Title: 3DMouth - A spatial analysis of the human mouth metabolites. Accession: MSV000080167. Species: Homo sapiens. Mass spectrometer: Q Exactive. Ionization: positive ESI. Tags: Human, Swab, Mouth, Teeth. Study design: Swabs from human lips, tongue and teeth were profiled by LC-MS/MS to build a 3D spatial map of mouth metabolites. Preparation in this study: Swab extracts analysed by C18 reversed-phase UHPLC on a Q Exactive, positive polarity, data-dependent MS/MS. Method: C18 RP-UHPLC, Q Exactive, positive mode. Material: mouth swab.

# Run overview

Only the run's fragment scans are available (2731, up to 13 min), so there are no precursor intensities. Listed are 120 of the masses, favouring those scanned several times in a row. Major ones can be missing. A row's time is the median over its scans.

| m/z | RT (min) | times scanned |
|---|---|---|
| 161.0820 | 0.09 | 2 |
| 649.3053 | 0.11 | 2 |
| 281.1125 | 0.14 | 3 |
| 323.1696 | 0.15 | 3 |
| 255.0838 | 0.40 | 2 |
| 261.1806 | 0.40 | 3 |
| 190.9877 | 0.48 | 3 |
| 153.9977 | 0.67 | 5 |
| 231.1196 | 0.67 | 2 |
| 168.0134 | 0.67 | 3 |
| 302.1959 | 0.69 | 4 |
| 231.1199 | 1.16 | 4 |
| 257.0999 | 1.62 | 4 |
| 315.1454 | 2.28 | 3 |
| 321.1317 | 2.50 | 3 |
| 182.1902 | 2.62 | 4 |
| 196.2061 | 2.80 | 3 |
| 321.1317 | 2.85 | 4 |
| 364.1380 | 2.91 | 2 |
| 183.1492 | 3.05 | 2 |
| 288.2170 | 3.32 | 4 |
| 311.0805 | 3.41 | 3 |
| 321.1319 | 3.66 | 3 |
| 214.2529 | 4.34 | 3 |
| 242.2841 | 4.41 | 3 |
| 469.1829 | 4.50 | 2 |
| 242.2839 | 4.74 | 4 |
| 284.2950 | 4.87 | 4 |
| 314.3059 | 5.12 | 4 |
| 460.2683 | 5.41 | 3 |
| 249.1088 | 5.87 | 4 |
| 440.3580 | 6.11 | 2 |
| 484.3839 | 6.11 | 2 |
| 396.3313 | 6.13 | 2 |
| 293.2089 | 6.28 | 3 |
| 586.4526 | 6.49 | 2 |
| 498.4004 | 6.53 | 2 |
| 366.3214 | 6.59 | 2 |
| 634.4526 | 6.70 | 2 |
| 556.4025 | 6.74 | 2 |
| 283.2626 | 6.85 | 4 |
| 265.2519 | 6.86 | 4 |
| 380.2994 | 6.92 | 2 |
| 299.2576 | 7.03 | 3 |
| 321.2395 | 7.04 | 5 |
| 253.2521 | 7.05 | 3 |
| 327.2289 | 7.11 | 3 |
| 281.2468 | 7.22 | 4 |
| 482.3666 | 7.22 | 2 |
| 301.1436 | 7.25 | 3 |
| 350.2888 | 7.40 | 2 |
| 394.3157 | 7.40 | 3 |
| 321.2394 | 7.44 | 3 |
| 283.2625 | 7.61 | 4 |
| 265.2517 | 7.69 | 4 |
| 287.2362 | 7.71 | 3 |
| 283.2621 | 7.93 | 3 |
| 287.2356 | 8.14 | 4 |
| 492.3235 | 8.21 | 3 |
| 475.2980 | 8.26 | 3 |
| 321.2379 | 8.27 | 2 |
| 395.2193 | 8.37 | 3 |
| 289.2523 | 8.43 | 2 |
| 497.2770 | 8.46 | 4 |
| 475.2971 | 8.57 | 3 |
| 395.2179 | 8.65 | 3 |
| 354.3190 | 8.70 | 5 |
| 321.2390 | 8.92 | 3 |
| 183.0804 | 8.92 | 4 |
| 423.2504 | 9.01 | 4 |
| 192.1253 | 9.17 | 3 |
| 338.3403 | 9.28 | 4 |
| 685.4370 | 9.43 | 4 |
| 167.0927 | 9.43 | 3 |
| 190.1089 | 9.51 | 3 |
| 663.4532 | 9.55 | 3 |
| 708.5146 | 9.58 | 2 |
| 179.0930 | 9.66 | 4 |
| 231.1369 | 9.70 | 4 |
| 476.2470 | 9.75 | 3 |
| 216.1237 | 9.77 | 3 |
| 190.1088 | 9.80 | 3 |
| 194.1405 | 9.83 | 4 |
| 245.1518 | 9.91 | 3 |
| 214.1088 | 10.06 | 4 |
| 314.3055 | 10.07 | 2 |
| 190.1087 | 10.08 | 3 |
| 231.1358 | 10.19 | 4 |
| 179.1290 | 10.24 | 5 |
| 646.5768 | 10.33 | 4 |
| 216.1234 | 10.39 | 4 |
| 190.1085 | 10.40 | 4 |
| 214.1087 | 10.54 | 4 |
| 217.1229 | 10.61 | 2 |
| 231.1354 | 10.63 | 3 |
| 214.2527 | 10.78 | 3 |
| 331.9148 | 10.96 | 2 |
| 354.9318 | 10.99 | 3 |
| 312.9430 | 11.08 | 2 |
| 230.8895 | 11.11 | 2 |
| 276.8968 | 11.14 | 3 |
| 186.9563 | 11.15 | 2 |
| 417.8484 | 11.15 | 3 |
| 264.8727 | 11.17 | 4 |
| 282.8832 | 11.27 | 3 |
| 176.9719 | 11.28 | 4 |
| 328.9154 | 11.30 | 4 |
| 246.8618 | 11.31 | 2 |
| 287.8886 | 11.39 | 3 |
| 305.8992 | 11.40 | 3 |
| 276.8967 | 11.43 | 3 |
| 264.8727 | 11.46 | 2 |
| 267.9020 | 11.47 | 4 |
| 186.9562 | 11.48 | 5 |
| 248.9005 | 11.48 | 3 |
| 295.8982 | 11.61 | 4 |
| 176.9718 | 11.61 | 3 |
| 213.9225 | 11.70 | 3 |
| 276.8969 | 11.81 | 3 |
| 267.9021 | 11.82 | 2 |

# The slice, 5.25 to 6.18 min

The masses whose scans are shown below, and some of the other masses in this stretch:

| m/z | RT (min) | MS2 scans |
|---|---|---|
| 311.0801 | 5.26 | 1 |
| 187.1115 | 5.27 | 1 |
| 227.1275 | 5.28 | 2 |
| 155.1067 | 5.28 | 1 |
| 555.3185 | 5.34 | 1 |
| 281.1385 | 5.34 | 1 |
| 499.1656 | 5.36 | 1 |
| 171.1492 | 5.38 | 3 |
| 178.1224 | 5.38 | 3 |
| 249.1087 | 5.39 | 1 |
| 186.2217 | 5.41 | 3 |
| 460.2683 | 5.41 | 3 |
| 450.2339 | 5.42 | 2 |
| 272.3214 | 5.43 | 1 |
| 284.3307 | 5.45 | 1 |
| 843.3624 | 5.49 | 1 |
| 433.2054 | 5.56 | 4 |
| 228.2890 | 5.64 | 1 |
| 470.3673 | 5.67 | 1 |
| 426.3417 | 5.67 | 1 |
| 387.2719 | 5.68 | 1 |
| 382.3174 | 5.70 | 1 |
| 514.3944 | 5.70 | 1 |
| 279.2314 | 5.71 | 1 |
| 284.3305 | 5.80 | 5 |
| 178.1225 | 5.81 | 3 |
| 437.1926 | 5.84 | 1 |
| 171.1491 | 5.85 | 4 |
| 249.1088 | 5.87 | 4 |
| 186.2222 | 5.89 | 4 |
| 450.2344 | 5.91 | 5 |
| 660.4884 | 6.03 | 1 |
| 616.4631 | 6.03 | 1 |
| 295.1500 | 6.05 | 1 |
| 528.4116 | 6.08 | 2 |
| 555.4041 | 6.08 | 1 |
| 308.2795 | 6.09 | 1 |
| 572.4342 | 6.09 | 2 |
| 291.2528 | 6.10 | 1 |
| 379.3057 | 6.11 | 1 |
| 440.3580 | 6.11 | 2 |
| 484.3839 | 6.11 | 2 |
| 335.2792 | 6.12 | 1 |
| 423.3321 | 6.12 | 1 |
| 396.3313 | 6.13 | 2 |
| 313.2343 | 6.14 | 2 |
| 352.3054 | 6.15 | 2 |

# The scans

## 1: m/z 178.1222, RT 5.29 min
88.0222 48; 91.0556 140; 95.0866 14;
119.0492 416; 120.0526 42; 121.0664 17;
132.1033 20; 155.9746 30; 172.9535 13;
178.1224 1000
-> Ion formula C11H16NO+; adduct and structure open. A better scan would help confirm this.

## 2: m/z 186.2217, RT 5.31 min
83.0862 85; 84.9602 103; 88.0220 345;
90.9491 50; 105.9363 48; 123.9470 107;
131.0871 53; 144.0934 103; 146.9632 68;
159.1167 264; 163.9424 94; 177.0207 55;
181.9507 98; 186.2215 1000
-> Ion formula probably C12H28N+. May be an in-source fragment.

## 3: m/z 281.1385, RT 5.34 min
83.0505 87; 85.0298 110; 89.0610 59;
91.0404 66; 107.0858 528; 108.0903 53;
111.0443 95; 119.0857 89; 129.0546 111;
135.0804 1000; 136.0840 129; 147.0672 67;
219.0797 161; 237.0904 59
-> Ion formula C15H21O5+; adduct and structure open.
Possible structures for C15H22O6 [M+H-H2O]+ (probability):
- Cc1ccc(C2OC(CO)C(O)C(C(O)CO)O2)cc1C (0.09)
- Cc1ccc(C2OCC(O)C(C(O)C(O)CO)O2)c(C)c1 (0.05)
- none of these (0.86)

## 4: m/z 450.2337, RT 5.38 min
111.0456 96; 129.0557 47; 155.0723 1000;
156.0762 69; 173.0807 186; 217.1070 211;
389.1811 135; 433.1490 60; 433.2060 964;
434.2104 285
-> [M+NH4]+ of C20H32O10, probably 1,4,7,14,17,20-hexaoxacyclohexacosane-8,13,21,26-tetrone, O=C1CCCCC(=O)OCCOCCOC(=O)CCCCC(=O)OCCOCCO1. Likely class: Carboxylic acids and derivatives.
Possible structures for C20H32O10 [M+NH4]+ (probability):
- 1,4,7,14,17,20-hexaoxacyclohexacosane-8,13,21,26-tetrone, O=C1CCCCC(=O)OCCOCCOC(=O)CCCCC(=O)OCCOCCO1 (0.74)
- none of these (0.26)

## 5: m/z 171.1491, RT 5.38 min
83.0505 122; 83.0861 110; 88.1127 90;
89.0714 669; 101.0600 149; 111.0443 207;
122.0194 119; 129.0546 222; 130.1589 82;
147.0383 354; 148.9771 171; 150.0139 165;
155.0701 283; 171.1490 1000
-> Assigned product ions: 89.0714 C3H9N2O+, 88.1127 C5H14N+, 83.0861 C6H11+, 83.0505 C5H7O+. C9H19N2O+; most likely C9H18N2O as [M+H]+. No structure assigned.

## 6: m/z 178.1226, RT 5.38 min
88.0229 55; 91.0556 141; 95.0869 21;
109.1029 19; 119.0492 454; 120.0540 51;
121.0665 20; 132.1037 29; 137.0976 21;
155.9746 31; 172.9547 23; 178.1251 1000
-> Ion formula C11H16NO+; adduct and structure open. A better scan would help confirm this.

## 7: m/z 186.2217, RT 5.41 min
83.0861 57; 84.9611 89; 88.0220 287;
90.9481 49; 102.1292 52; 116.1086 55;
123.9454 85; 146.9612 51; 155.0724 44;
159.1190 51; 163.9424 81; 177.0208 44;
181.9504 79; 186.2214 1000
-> Ion formula C12H28N+; adduct and structure open. May be an in-source fragment.

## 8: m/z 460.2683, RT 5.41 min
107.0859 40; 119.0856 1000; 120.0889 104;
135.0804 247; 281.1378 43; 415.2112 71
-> Ion formula probably C26H38NO6+. A better scan would help confirm this.

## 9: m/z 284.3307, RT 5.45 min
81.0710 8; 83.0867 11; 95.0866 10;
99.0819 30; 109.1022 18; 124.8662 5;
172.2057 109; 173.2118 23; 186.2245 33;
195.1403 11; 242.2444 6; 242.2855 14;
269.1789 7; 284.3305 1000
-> Ion formula probably C19H42N+. A better scan would help confirm this.

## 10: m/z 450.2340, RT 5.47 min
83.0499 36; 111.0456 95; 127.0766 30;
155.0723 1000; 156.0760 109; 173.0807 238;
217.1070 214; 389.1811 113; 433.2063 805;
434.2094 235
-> [M+NH4]+ of C20H32O10, probably 1,4,7,14,17,20-hexaoxacyclohexacosane-8,13,21,26-tetrone, O=C1CCCCC(=O)OCCOCCOC(=O)CCCCC(=O)OCCOCCO1. Likely class: Carboxylic acids and derivatives.
Possible structures for C20H32O10 [M+NH4]+ (probability):
- 1,4,7,14,17,20-hexaoxacyclohexacosane-8,13,21,26-tetrone, O=C1CCCCC(=O)OCCOCCOC(=O)CCCCC(=O)OCCOCCO1 (0.74)
- none of these (0.26)

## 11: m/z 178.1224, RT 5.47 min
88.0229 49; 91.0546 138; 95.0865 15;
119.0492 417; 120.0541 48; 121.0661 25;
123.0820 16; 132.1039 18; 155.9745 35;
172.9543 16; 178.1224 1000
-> Ion formula C11H16NO+; adduct and structure open. A better scan would help confirm this.

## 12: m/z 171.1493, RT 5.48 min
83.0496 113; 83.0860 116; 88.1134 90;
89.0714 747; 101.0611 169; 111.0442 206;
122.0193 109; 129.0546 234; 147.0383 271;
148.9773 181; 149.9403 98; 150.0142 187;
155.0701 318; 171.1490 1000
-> Fragments: 89.0714 C3H9N2O+, 88.1134 C5H14N+, 83.0860 C6H11+, 83.0496 C5H7O+. C9H19N2O+; most likely C9H18N2O as [M+H]+. No structure assigned.

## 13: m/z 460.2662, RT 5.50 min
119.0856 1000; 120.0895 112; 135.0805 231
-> Ion formula probably C26H38NO6+. A better scan would help confirm this.

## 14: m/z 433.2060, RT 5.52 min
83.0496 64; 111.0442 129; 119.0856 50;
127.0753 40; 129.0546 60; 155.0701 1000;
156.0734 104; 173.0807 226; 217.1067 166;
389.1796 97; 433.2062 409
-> Assigned product ions: 217.1067 C10H17O5+, 173.0807 C8H13O4+, 155.0701 C8H11O3+. [M+H]+ of C20H32O10; best candidate, uncertain: 1,4,7,14,17,20-hexaoxacyclohexacosane-8,13,21,26-tetrone, O=C1CCCCC(=O)OCCOCCOC(=O)CCCCC(=O)OCCOCCO1. Likely class: Carboxylic acids and derivatives.
Possible structures for C20H32O10 [M+H]+ (probability):
- 1,4,7,14,17,20-hexaoxacyclohexacosane-8,13,21,26-tetrone, O=C1CCCCC(=O)OCCOCCOC(=O)CCCCC(=O)OCCOCCO1 (0.67)
- none of these (0.33)

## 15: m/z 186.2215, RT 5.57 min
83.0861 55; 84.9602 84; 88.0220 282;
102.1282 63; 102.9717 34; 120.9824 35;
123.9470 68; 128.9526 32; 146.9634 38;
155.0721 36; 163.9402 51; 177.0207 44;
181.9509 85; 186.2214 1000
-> Ion formula probably C12H28N+. May be an in-source fragment.

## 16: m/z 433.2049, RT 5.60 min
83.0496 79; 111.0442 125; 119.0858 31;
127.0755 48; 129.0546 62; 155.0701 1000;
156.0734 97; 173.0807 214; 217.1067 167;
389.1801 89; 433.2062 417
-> [M+H]+ of C20H32O10; best candidate, uncertain: 1,4,7,14,17,20-hexaoxacyclohexacosane-8,13,21,26-tetrone, O=C1CCCCC(=O)OCCOCCOC(=O)CCCCC(=O)OCCOCCO1. Likely class: Carboxylic acids and derivatives.
Possible structures for C20H32O10 [M+H]+ (probability):
- 1,4,7,14,17,20-hexaoxacyclohexacosane-8,13,21,26-tetrone, O=C1CCCCC(=O)OCCOCCOC(=O)CCCCC(=O)OCCOCCO1 (0.67)
- none of these (0.33)

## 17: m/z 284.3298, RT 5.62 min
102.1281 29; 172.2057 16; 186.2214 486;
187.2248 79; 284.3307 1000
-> Peaks explained: 186.2214 C12H28N+, 102.1281 C6H16N+. Ion formula probably C19H42N+.

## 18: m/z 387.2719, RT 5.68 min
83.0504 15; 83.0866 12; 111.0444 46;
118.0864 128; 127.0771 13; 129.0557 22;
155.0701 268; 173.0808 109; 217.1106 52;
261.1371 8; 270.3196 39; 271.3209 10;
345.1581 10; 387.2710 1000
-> C19H40NaO6+; most likely C19H40O6 as [M+Na]+. No structure assigned. Likely class: Organooxygen compounds. Another ion of the same compound would help confirm this.

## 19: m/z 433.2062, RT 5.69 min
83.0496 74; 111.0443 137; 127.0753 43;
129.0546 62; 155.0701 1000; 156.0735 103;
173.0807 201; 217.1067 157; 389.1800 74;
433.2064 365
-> [M+H]+ of C20H32O10; best candidate, uncertain: 1,4,7,14,17,20-hexaoxacyclohexacosane-8,13,21,26-tetrone, O=C1CCCCC(=O)OCCOCCOC(=O)CCCCC(=O)OCCOCCO1. Likely class: Carboxylic acids and derivatives.
Possible structures for C20H32O10 [M+H]+ (probability):
- 1,4,7,14,17,20-hexaoxacyclohexacosane-8,13,21,26-tetrone, O=C1CCCCC(=O)OCCOCCOC(=O)CCCCC(=O)OCCOCCO1 (0.67)
- none of these (0.33)

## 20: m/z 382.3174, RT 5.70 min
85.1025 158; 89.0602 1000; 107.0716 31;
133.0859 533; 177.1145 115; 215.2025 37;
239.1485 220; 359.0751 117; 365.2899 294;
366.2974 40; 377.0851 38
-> Appears at about the same time as scan 18, and together they fit one molecule, C19H40O6, as [M+Na]+ there and [M+NH4]+ here. That would make the ion C19H44NO6+.

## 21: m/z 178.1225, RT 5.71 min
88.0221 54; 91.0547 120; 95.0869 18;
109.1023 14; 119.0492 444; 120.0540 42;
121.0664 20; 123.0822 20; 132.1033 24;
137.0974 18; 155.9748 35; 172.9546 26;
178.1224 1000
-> Ion formula C11H16NO+; adduct and structure open. A better scan would help confirm this.

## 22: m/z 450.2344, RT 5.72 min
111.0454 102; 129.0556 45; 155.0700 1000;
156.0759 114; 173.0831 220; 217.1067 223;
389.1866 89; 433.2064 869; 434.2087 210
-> [M+NH4]+ of C20H32O10, probably 1,4,7,14,17,20-hexaoxacyclohexacosane-8,13,21,26-tetrone, O=C1CCCCC(=O)OCCOCCOC(=O)CCCCC(=O)OCCOCCO1. Likely class: Carboxylic acids and derivatives.
Possible structures for C20H32O10 [M+NH4]+ (probability):
- 1,4,7,14,17,20-hexaoxacyclohexacosane-8,13,21,26-tetrone, O=C1CCCCC(=O)OCCOCCOC(=O)CCCCC(=O)OCCOCCO1 (0.74)
- none of these (0.26)

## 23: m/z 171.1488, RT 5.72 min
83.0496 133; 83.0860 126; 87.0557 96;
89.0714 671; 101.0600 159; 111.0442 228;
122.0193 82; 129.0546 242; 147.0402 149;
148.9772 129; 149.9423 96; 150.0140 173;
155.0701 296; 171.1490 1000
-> C9H19N2O+; most likely C9H18N2O as [M+H]+. No structure assigned.

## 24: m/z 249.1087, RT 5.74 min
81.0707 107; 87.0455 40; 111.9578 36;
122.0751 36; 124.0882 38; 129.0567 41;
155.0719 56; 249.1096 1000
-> Ion formula probably C12H18NaO4+. A better scan would help confirm this.

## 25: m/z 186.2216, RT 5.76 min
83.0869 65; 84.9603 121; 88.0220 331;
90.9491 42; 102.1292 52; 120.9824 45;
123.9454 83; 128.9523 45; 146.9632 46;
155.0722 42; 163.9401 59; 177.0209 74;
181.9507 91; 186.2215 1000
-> Ion formula C12H28N+; adduct and structure open. May be an in-source fragment.

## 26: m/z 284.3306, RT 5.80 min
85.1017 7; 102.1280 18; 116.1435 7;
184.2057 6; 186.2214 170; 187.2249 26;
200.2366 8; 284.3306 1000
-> Ion formula probably C19H42N+.

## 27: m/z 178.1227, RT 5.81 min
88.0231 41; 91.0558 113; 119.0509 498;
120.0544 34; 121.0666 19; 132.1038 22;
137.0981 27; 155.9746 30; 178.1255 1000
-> Ion formula C11H16NO+; adduct and structure open. A better scan would help confirm this.

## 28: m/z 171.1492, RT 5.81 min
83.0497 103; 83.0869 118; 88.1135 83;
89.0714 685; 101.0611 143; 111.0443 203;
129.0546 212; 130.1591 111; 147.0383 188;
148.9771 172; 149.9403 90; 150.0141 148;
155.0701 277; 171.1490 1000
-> C9H19N2O+; most likely C9H18N2O as [M+H]+. No structure assigned.

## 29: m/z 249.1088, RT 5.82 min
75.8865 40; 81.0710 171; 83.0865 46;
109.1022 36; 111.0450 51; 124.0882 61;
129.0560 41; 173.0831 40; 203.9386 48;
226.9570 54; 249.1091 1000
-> Ion formula probably C12H18NaO4+. A better scan would help confirm this.

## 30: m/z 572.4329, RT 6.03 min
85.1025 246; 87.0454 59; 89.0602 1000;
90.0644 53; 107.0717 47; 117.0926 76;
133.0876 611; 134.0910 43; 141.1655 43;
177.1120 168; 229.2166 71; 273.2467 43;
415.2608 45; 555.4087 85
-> Assigned product ions: 177.1120 C8H17O4+, 133.0876 C6H13O3+, 89.0602 C4H9O2+, 85.1025 C6H13+. Tentatively CCCCCCCCCCOCCOCCOCCOCCOCCOCCOCCOCCOCCO or a related isomer (C28H58O10, [M+NH4]+). Likely class: Organooxygen compounds.

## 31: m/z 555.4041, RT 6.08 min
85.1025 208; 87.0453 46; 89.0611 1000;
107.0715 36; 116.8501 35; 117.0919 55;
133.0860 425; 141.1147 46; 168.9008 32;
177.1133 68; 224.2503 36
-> Elutes with scan 30, and together they fit one molecule, C28H58O10, as [M+NH4]+ there and [M+H]+ here. The ion is then C28H59O10+.

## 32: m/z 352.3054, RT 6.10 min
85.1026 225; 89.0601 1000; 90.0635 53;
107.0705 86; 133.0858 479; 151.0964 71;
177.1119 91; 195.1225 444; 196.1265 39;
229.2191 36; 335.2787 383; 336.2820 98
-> Fragment formulas: 335.2787 C18H39O5+, 195.1225 C8H19O5+, 151.0964 C6H15O4+, 107.0705 C4H11O3+, 85.1026 C6H13+. C18H42NO5+; most likely C18H38O5 as [M+NH4]+. No structure assigned. Likely class: Organooxygen compounds.
Possible structures for C18H38O5 [M+NH4]+ (probability):
- 2-[2-[2-(2-decoxyethoxy)ethoxy]ethoxy]ethanol, CCCCCCCCCCOCCOCCOCCOCCO (0.37)
- 2-[2-[2-[2-(8-methylnonoxy)ethoxy]ethoxy]ethoxy]ethanol, CC(C)CCCCCCCOCCOCCOCCOCCO (0.05)
- none of these (0.58)

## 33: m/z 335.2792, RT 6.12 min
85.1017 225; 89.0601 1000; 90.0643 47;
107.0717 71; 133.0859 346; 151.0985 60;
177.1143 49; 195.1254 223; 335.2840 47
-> Elutes with scan 32, and the two masses fit one molecule, C18H38O5, as [M+NH4]+ there and [M+H]+ here. Tentatively 2-[2-[2-(2-decoxyethoxy)ethoxy]ethoxy]ethanol, CCCCCCCCCCOCCOCCOCCOCCO or a related isomer (C18H38O5, [M+H]+). Likely class: Organooxygen compounds.

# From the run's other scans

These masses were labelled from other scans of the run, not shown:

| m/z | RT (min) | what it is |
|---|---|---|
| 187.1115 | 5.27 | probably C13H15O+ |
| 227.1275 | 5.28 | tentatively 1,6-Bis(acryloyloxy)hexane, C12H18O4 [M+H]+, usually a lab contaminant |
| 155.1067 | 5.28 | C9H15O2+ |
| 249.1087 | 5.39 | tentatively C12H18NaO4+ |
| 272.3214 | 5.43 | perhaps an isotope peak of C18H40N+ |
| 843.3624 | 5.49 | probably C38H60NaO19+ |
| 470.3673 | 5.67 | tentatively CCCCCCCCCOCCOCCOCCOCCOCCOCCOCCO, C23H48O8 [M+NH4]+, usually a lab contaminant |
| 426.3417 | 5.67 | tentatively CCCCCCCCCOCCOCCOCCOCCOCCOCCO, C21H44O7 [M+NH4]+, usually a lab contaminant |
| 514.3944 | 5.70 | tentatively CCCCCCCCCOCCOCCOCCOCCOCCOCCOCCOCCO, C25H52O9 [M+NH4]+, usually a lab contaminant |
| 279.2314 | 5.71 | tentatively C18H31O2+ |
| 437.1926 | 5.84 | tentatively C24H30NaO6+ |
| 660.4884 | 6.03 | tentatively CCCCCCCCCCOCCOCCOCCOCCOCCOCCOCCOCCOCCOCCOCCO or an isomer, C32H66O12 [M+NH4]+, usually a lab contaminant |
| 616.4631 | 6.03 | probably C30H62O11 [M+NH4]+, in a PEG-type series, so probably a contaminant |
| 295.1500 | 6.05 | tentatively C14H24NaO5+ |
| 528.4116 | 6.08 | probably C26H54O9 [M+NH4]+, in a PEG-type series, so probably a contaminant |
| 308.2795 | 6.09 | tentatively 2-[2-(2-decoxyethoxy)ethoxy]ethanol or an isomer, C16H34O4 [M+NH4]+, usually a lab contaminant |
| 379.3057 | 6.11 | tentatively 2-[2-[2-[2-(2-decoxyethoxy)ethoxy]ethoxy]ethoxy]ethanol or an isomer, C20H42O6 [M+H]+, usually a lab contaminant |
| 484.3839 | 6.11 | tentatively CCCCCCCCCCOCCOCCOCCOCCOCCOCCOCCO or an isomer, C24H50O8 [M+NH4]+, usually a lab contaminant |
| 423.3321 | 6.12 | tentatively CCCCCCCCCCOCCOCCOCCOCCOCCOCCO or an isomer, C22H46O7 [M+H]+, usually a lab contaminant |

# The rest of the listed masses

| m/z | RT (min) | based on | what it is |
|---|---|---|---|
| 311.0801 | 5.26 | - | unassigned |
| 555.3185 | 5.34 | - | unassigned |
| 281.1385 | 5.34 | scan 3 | C15H21O5+ |
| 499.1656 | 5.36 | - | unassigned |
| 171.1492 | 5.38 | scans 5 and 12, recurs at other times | probably C9H18N2O [M+H]+ (perhaps background, or a peak's tail) |
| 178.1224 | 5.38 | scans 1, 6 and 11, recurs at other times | probably C11H16NO+ (perhaps background, or a peak's tail) |
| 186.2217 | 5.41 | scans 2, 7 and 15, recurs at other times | tentatively C12H28N+ (perhaps background, or a peak's tail) |
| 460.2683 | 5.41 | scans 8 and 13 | tentatively C26H38NO6+ |
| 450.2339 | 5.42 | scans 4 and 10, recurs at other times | likely 1,4,7,14,17,20-hexaoxacyclohexacosane-8,13,21,26-tetrone, C20H32O10 [M+NH4]+, usually a lab contaminant (perhaps background, or a peak's tail) |
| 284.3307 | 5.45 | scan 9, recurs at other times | tentatively C19H42N+ (perhaps background, or a peak's tail) |
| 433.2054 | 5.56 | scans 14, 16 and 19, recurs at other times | tentatively 1,4,7,14,17,20-hexaoxacyclohexacosane-8,13,21,26-tetrone, C20H32O10 [M+H]+, usually a lab contaminant (perhaps background, or a peak's tail) |
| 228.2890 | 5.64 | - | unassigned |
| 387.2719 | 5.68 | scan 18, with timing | probably [M+Na]+ of the molecule that gives 382.3174 (C19H40O6) |
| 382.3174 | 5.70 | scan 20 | probably C19H40O6 [M+NH4]+ |
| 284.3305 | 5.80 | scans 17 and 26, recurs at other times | tentatively C19H42N+ (perhaps background, or a peak's tail) |
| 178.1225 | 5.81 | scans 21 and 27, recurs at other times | probably C11H16NO+ (perhaps background, or a peak's tail) |
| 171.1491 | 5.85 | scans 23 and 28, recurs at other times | probably C9H18N2O [M+H]+ (perhaps background, or a peak's tail) |
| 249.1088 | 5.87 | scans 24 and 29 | tentatively C12H18NaO4+ |
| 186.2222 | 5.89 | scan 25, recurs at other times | probably C12H28N+ (perhaps background, or a peak's tail) |
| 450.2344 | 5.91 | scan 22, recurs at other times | likely 1,4,7,14,17,20-hexaoxacyclohexacosane-8,13,21,26-tetrone, C20H32O10 [M+NH4]+, usually a lab contaminant (perhaps background, or a peak's tail) |
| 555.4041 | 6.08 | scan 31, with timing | probably [M+H]+ of the molecule that gives 572.4342 (tentatively CCCCCCCCCCOCCOCCOCCOCCOCCOCCOCCOCCOCCO or an isomer), usually a lab contaminant |
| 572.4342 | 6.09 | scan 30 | tentatively CCCCCCCCCCOCCOCCOCCOCCOCCOCCOCCOCCOCCO or an isomer, C28H58O10 [M+NH4]+, usually a lab contaminant |
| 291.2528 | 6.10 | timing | probably [M+H]+ of the molecule that gives 308.2795 (tentatively 2-[2-(2-decoxyethoxy)ethoxy]ethanol or an isomer), usually a lab contaminant |
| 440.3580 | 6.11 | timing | probably [M+NH4]+ of the molecule that gives 423.3321 (tentatively CCCCCCCCCCOCCOCCOCCOCCOCCOCCO or an isomer), usually a lab contaminant |
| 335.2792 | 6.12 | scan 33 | tentatively 2-[2-[2-(2-decoxyethoxy)ethoxy]ethoxy]ethanol or an isomer, C18H38O5 [M+H]+, usually a lab contaminant |
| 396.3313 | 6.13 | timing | probably [M+NH4]+ of the molecule that gives 379.3057 (C20H42O6), usually a lab contaminant |
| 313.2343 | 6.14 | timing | probably [M+Na]+ of the molecule that gives 308.2795 (tentatively 2-[2-(2-decoxyethoxy)ethoxy]ethanol or an isomer), usually a lab contaminant |
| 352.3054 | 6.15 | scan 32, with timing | probably [M+NH4]+ of the molecule that gives 335.2792 (C18H38O5), usually a lab contaminant |

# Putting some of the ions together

- At 5.70 min, 2 masses probably come from one molecule, C19H40O6: 382.3174 [M+NH4]+ and 387.2719 [M+Na]+.
- At 6.09 min, 3 masses probably come from one molecule, tentatively 2-[2-(2-decoxyethoxy)ethoxy]ethanol or an isomer (C16H34O4), usually a lab contaminant: 308.2795 [M+NH4]+, 291.2528 [M+H]+ and 313.2343 [M+Na]+.
- At 6.09 min, 2 masses probably come from one molecule, tentatively CCCCCCCCCCOCCOCCOCCOCCOCCOCCOCCOCCOCCO or an isomer (C28H58O10), usually a lab contaminant: 572.4342 [M+NH4]+ and 555.4041 [M+H]+.
- At 6.11 min, 2 masses probably come from one molecule, tentatively 2-[2-[2-[2-(2-decoxyethoxy)ethoxy]ethoxy]ethoxy]ethanol or an isomer (C20H42O6), usually a lab contaminant: 379.3057 [M+H]+ and 396.3313 [M+NH4]+.
- At 6.12 min, 2 masses probably come from one molecule, tentatively 2-[2-[2-(2-decoxyethoxy)ethoxy]ethoxy]ethanol or an isomer (C18H38O5), usually a lab contaminant: 335.2792 [M+H]+ and 352.3054 [M+NH4]+.
- At 6.12 min, 2 masses probably come from one molecule, tentatively CCCCCCCCCCOCCOCCOCCOCCOCCOCCO or an isomer (C22H46O7), usually a lab contaminant: 423.3321 [M+H]+ and 440.3580 [M+NH4]+.